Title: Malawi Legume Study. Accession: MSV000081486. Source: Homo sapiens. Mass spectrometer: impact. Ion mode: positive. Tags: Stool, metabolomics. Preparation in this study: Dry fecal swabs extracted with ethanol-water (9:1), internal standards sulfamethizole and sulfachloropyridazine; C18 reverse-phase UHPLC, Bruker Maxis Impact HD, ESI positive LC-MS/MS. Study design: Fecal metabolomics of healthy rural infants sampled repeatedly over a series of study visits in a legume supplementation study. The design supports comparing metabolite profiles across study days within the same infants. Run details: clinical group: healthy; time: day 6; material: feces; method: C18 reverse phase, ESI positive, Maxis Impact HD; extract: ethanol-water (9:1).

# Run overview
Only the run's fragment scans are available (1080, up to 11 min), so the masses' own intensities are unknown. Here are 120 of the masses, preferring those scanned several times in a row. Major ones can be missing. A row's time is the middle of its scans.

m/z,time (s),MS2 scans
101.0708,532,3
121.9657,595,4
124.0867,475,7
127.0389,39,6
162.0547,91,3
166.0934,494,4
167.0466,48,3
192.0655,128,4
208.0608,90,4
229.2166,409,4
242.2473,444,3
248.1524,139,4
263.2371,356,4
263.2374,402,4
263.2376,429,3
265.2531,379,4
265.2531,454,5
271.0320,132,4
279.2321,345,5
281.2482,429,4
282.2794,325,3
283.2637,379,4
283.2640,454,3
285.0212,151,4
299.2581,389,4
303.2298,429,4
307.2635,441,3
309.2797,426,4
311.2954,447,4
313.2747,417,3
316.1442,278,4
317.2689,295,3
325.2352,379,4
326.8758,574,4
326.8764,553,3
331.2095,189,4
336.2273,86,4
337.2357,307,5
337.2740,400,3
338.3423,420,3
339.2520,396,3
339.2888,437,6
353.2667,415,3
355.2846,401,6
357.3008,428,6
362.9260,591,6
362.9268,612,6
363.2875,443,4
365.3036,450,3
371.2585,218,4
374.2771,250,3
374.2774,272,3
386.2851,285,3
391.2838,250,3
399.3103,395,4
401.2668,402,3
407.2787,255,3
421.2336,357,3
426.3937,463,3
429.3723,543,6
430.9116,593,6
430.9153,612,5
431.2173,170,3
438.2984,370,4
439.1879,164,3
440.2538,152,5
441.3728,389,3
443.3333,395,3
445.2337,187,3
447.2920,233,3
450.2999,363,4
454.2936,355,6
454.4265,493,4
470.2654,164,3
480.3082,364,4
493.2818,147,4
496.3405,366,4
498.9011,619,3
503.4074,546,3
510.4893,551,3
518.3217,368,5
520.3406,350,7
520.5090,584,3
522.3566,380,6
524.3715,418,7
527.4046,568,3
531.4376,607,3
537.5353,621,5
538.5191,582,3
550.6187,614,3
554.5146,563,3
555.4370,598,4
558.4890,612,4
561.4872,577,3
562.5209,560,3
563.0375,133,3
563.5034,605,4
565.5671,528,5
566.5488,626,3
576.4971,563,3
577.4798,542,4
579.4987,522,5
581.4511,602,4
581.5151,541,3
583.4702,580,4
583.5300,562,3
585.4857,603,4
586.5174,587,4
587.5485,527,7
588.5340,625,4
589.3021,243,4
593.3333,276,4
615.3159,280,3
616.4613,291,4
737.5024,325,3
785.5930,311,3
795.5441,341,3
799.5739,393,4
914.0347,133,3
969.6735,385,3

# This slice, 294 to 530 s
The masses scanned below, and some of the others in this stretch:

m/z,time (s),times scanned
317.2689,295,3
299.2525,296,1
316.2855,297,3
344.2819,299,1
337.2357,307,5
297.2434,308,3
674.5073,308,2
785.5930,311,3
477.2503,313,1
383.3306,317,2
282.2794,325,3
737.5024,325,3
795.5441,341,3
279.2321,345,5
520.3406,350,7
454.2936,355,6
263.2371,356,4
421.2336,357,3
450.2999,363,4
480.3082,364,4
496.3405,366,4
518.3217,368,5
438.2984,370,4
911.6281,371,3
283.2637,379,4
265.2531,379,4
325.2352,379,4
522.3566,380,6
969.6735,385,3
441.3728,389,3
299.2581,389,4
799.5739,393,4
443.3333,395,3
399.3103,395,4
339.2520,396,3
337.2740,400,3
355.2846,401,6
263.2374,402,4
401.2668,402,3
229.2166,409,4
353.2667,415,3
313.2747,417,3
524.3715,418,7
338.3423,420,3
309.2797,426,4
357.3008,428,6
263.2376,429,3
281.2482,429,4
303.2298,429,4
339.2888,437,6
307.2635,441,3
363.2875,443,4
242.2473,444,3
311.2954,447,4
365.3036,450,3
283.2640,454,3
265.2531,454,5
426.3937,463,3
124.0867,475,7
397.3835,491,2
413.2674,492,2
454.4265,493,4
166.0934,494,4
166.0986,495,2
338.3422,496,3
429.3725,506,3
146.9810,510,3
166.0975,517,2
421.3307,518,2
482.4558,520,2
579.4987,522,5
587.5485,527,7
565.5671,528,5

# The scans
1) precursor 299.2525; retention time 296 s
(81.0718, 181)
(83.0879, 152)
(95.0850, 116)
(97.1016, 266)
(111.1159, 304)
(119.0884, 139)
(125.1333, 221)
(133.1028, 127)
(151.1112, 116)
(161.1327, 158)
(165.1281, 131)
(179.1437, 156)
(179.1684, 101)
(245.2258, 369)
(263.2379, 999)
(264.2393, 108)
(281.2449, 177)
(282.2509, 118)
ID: By mass alone: 125.1333 C9H17+, 97.1016 C7H13+, 95.0850 C7H11+.

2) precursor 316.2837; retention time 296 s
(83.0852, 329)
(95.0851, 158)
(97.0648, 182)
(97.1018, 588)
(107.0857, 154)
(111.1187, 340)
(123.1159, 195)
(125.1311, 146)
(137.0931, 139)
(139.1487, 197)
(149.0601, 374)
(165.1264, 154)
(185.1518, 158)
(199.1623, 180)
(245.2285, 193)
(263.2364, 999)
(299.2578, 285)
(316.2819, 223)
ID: Ion formula probably C18H38NO3+. (p = 0.84).
Peak assignments:
  316.2819 C18H38NO3+ (precursor)
  299.2578 C18H35O3+
  263.2364 C18H31O+
  139.1487 C10H19+
  107.0857 C8H11+
  97.1018 C7H13+
  97.0648 C6H9O+
  95.0851 C7H11+
  83.0852 C6H11+
Structure candidates for C18H34O3 [M+NH4]+, most likely first:
  FA 18:1+1O, CCCCCCCCC1OC1CCCCCCCC(=O)O (0.26)
  12-Oxooctadecanoic acid, CCCCCCC(=O)CCCCCCCCCCC(=O)O (0.04)
  not listed (0.70)

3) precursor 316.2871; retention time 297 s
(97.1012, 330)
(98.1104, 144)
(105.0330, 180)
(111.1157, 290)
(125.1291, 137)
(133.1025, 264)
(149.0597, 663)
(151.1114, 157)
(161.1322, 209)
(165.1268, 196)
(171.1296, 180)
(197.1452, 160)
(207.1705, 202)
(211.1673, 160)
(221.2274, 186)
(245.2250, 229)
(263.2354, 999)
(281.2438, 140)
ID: By mass alone: 97.1012 C7H13+.

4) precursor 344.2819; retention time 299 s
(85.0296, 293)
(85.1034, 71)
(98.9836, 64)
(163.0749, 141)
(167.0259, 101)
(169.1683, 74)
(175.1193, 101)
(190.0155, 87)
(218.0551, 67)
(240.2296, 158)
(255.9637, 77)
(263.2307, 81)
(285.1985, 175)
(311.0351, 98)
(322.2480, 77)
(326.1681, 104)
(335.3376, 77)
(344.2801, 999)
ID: The ion is C19H38NO4+. A better scan would help confirm this.

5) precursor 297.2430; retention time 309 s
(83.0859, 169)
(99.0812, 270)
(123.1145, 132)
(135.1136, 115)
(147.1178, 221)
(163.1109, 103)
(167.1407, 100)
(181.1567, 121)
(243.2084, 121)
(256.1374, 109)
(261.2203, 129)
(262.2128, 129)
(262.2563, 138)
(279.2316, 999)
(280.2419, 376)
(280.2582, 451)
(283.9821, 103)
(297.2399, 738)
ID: Precursor loses H2O to 279.2316. By mass alone: 99.0812 C6H11O+, 83.0859 C6H11+.

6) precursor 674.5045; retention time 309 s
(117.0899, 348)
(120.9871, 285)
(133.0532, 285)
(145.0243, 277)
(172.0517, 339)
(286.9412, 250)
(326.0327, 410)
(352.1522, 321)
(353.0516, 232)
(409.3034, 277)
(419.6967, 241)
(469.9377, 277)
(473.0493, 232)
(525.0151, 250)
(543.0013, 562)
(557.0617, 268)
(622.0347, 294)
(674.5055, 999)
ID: Ion formula probably C33H72NO12+. A better scan would help confirm this. Much of the strong signal is not assigned to this ion.

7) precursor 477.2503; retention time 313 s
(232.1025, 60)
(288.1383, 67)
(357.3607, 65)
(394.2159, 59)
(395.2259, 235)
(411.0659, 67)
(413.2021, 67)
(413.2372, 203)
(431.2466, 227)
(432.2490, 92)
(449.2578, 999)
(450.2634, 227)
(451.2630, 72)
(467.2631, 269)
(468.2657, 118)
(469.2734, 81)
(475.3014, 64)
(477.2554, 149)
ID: Ranked ion formulas (unconfirmed): C25H38N2O5P+ 0.13.

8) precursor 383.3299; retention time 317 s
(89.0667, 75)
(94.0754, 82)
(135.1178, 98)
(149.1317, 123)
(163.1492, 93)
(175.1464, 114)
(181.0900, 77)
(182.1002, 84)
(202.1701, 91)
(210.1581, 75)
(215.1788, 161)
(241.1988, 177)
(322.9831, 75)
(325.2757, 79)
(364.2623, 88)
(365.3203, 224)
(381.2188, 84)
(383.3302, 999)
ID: The ion is C27H43O+. A better scan would help confirm this.

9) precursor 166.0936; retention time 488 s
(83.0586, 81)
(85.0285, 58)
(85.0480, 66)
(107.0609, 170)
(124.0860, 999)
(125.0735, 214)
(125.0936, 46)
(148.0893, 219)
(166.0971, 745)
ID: Unknown.

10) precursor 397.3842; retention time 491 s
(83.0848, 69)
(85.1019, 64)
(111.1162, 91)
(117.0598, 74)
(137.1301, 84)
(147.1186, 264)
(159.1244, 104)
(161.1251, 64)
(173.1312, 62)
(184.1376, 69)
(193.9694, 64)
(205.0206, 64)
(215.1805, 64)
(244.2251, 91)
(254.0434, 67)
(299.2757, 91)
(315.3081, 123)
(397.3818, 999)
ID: Ion formula probably C29H49+. A better scan would help confirm this.

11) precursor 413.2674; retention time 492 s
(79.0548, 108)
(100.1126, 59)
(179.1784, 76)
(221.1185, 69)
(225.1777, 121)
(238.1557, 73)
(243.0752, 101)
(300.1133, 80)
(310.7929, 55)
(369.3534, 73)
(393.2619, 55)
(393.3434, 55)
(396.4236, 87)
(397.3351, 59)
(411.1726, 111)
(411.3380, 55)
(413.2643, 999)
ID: Ion formula probably C24H38NaO4+. A better scan would help confirm this.

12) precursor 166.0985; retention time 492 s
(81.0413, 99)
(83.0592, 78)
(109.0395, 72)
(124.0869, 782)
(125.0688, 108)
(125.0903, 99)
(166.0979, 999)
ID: Ion formula probably C8H12N3O+. A better scan would help confirm this. (p = 0.67).
Peak assignments:
  166.0979 C8H12N3O+ (precursor)
  124.0869 C6H10N3+
  109.0395 C5H5N2O+

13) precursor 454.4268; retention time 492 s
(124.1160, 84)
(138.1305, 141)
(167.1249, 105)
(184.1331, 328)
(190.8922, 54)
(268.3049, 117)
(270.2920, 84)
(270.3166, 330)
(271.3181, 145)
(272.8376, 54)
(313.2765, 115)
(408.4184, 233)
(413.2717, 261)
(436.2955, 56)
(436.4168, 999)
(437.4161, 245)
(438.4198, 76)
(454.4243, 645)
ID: The ion is C28H56NO3+. A better scan would help confirm this. (p = 0.93).
Peak assignments:
  454.4243 C28H56NO3+ (precursor)
  436.4168 C28H54NO2+
  408.4184 C27H54NO+
  270.3166 C18H40N+
  184.1331 C10H18NO2+

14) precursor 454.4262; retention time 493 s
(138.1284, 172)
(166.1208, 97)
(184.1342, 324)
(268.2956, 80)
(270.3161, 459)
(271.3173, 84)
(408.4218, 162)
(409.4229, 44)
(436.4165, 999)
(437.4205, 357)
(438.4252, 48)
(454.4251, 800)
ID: The ion is C28H56NO3+. A better scan would help confirm this. (p = 0.93).
Peak assignments:
  454.4251 C28H56NO3+ (precursor)
  436.4165 C28H54NO2+
  408.4218 C27H54NO+
  270.3161 C18H40N+
  184.1342 C10H18NO2+
  138.1284 C9H16N+
Structure candidates for C28H55NO3 [M+H]+, most likely first:
  10-(octadecylamino)-10-oxodecanoic acid, CCCCCCCCCCCCCCCCCCNC(=O)CCCCCCCCC(=O)O (0.12)
  not listed (0.88)

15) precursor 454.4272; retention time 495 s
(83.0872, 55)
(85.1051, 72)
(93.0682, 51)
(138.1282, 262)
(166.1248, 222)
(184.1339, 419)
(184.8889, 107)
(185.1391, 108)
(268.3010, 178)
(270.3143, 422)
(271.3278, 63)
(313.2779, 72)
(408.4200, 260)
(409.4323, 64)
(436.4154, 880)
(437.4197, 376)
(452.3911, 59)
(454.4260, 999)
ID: The ion is C28H56NO3+. A better scan would help confirm this. (p = 0.93).
Peak assignments:
  454.4260 C28H56NO3+ (precursor)
  436.4154 C28H54NO2+
  408.4200 C27H54NO+
  270.3143 C18H40N+
  268.3010 C18H38N+
  184.1339 C10H18NO2+
  138.1282 C9H16N+
Structure candidates for C28H55NO3 [M+H]+, most likely first:
  10-(octadecylamino)-10-oxodecanoic acid, CCCCCCCCCCCCCCCCCCNC(=O)CCCCCCCCC(=O)O (0.12)
  not listed (0.88)

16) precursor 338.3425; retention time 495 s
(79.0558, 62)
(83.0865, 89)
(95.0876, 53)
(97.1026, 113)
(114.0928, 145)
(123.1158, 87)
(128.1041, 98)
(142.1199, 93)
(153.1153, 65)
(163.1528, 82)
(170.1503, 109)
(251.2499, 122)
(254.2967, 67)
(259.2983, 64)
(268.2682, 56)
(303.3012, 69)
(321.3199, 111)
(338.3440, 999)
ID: The ion is C22H44NO+.

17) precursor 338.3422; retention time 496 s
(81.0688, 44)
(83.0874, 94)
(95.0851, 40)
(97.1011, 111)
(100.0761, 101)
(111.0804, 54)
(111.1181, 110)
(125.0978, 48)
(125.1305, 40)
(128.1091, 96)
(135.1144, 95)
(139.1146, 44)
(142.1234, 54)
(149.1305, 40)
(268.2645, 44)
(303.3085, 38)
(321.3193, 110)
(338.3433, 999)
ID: Probably FA 22:1 amide, C22H43NO, as [M+H]+.

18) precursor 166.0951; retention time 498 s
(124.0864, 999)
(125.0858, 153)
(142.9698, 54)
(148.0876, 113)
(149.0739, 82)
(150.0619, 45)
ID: Ion C8H12N3O+, likely [M+H]+ of C8H11N3O; structure open. (p = 0.86).
Peak assignments:
  148.0876 C8H10N3+
  124.0864 C6H10N3+
Structure candidates for C8H11N3O [M+H]+, most likely first:
  CC(=O)Nc1ccc(C)c(N)n1 (in silico) (0.08)
  CC(=O)Nc1cc(C)cc(N)n1 (in silico) (0.04)
  CC(=O)Nc1nc(N)ccc1C (in silico) (0.03)
  not listed (0.85)

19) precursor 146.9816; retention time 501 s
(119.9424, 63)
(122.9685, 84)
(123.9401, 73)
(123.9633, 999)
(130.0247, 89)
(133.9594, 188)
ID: Reads as inorganic or metal-containing ion. (p = 0.80)

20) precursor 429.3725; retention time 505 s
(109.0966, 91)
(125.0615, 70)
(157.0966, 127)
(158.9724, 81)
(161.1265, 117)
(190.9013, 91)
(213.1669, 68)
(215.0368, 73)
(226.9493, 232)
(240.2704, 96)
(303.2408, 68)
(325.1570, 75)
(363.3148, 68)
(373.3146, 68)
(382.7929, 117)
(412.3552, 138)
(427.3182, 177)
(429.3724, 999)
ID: Ion formula probably C29H49O2+. A better scan would help confirm this.

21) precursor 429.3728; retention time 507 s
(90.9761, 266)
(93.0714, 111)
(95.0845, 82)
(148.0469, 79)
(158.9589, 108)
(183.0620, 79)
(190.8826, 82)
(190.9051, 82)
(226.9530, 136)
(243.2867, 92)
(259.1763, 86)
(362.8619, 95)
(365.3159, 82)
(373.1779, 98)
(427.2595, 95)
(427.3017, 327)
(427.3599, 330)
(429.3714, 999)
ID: The ion is C29H49O2+. A better scan would help confirm this.

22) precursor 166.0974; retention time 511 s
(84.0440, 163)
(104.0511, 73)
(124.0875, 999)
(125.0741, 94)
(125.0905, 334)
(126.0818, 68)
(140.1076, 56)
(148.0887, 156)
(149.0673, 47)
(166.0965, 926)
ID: Ion C8H12N3O+, likely [M+H]+ of C8H11N3O; structure open. A better scan would help confirm this. (p = 0.84).
Peak assignments:
  166.0965 C8H12N3O+ (precursor)
  124.0875 C6H10N3+
  84.0440 C4H6NO+
Structure candidates for C8H11N3O [M+H]+, most likely first:
  N-(2,5-dimethylpyrimidin-4-yl)acetamide, CC(=O)Nc1nc(C)ncc1C (in silico) (0.08)
  CC(=O)Nc1cnc(C)nc1C (in silico) (0.04)
  CC(=O)Nc1nc(C)cnc1C (in silico) (0.03)
  not listed (0.85)

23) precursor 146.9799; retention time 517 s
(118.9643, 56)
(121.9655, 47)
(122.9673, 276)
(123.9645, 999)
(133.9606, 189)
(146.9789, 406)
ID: Reads as inorganic or metal-containing ion. (p = 0.80)

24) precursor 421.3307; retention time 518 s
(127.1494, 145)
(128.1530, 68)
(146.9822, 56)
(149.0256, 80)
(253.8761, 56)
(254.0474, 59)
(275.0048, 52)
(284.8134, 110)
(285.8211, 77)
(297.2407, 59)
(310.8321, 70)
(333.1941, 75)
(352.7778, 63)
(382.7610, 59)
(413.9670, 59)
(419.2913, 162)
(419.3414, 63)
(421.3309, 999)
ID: Ion formula probably C26H45O4+. A better scan would help confirm this.

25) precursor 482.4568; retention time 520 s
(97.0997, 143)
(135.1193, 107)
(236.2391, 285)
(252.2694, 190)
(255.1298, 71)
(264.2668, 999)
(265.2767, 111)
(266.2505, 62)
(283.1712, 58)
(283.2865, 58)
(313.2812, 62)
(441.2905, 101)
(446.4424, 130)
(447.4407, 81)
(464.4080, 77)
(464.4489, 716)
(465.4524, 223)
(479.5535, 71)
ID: Ion formula probably C30H60NO3+. This ion alone may not settle the call.

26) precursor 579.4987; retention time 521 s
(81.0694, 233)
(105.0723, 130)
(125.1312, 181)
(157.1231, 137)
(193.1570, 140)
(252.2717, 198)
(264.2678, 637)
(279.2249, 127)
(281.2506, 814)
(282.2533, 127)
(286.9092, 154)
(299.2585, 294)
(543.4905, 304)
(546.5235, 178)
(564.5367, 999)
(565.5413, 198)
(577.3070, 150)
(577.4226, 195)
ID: The ion is C36H67O5+. A better scan would help confirm this. Much of the strong signal is not assigned to this ion.

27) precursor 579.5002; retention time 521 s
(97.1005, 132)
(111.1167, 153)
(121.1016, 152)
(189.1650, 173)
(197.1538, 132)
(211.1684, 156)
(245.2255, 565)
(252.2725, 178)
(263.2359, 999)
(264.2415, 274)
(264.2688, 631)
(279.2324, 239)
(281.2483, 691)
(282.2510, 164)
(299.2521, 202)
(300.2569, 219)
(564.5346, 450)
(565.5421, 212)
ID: Ion formula probably C36H67O5+. (p = 0.62).
Peak assignments:
  281.2483 C18H33O2+
  279.2324 C18H31O2+
  263.2359 C18H31O+
  245.2255 C18H29+
  211.1684 C13H23O2+
  197.1538 C12H21O2+
  121.1016 C9H13+
  111.1167 C8H15+
  97.1005 C7H13+
Structure candidates for C36H66O5 [M+H]+, most likely first:
  CCCCCCC(O)CC=CCCCCCCCC(=O)OC(CC=CCCCCCCCC(=O)O)CCCCCC (0.12)
  CCCCCC=CCCC(CCCCCCCC(=O)O)OC(CCC=CCCCCC)CCCCCCCC(=O)O (0.08)
  CCCCCCC(CC=CCCCCCCCC(=O)O)OC(CC=CCCCCCCCC(=O)O)CCCCCC (0.06)
  CCCCCC=CCC(CCCCCCCCC(=O)O)OC(CC=CCCCCC)CCCCCCCCC(=O)O (0.05)
  CCCCCCC(O)CC=CCCCCCCCC(=O)OC(=O)CCCCCCCC=CCC(O)CCCCCC (0.04)
  not listed (0.65)

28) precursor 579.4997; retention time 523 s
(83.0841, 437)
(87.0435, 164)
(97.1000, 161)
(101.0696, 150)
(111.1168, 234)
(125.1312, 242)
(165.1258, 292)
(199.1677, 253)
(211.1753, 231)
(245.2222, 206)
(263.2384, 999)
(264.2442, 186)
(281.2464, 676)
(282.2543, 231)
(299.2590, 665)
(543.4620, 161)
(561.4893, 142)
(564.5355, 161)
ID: The ion is C36H67O5+.

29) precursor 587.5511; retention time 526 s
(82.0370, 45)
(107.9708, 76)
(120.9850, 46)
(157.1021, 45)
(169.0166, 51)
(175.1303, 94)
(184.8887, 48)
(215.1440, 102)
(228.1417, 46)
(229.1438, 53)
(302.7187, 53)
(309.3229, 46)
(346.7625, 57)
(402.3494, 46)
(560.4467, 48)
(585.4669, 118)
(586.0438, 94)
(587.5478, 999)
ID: Ion formula probably C36H72N2NaO2+. This ion alone may not settle the call.

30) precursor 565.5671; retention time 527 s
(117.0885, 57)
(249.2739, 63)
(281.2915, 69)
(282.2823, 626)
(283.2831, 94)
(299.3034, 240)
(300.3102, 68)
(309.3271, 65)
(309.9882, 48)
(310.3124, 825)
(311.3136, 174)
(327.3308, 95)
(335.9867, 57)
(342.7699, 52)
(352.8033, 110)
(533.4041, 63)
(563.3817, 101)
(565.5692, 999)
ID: The ion is C36H73N2O2+. A better scan would help confirm this.

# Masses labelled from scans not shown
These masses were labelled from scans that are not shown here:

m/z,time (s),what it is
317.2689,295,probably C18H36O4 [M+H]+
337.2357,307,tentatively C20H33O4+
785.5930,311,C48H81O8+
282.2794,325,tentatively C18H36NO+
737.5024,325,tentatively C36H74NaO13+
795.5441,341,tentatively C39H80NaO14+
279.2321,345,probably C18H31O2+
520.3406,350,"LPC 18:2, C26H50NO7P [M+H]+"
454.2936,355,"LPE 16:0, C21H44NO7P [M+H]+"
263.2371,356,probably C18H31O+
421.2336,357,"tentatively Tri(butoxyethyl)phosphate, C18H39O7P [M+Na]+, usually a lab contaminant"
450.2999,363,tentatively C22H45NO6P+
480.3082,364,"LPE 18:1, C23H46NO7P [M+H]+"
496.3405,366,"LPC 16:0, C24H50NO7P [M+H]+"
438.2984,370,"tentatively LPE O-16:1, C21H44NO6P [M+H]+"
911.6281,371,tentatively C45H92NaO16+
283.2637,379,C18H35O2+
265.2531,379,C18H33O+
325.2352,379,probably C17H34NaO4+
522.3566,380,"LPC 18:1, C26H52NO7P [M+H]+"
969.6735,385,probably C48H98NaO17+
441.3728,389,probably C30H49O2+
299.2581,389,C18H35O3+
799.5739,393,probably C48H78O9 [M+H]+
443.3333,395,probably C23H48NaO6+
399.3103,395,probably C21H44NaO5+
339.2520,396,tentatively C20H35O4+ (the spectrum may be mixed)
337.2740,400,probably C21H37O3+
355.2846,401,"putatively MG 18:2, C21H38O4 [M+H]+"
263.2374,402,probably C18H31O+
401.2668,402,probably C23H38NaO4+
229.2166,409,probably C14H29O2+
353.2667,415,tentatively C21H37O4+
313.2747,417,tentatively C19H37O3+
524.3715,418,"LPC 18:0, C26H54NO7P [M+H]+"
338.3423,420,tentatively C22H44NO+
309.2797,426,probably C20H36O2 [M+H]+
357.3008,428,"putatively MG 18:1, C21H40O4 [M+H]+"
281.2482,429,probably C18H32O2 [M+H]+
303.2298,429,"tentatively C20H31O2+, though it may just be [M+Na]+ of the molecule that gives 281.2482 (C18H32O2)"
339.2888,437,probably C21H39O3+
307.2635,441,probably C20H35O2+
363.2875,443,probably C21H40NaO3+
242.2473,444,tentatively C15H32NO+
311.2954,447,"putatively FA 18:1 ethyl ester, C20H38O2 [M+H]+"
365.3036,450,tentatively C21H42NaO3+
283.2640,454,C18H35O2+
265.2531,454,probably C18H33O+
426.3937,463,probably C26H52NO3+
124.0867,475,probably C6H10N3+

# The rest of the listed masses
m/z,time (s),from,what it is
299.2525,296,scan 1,unknown
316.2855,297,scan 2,tentatively C18H38NO3+
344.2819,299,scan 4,probably C19H38NO4+
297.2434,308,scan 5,unknown
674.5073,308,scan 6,tentatively C33H72NO12+ (the spectrum may be mixed)
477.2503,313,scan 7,unknown
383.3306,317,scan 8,probably C27H43O+
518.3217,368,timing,probably [M+Na]+ of the molecule that gives 496.3405 (LPC 16:0)
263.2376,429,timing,probably [M+H-H2O]+ of the molecule that gives 281.2482 (C18H32O2)
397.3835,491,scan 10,tentatively C29H49+
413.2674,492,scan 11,tentatively C24H38NaO4+
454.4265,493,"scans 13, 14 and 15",probably C28H56NO3+
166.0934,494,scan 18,probably C8H11N3O [M+H]+
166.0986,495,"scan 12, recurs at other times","tentatively C8H12N3O+ (perhaps background, or a peak's tail)"
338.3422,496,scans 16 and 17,"likely FA 22:1 amide, C22H43NO [M+H]+, usually a lab contaminant"
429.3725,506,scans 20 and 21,tentatively C29H49O2+
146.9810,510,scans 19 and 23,probably an inorganic or metal-containing ion
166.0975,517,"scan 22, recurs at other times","probably C8H11N3O [M+H]+ (perhaps background, or a peak's tail)"
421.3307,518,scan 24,tentatively C26H45O4+
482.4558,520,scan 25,tentatively C30H60NO3+
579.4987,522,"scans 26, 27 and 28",probably C36H67O5+ (the spectrum may be mixed)
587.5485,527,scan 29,tentatively C36H72N2NaO2+
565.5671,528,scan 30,probably C36H73N2O2+

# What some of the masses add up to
- At 366 s, 2 masses probably come from one molecule, LPC 16:0 (C24H50NO7P): 496.3405 [M+H]+ and 518.3217 [M+Na]+.
- At 429 s, 2 masses probably come from one molecule, C18H32O2: 281.2482 [M+H]+ and 263.2376 [M+H-H2O]+.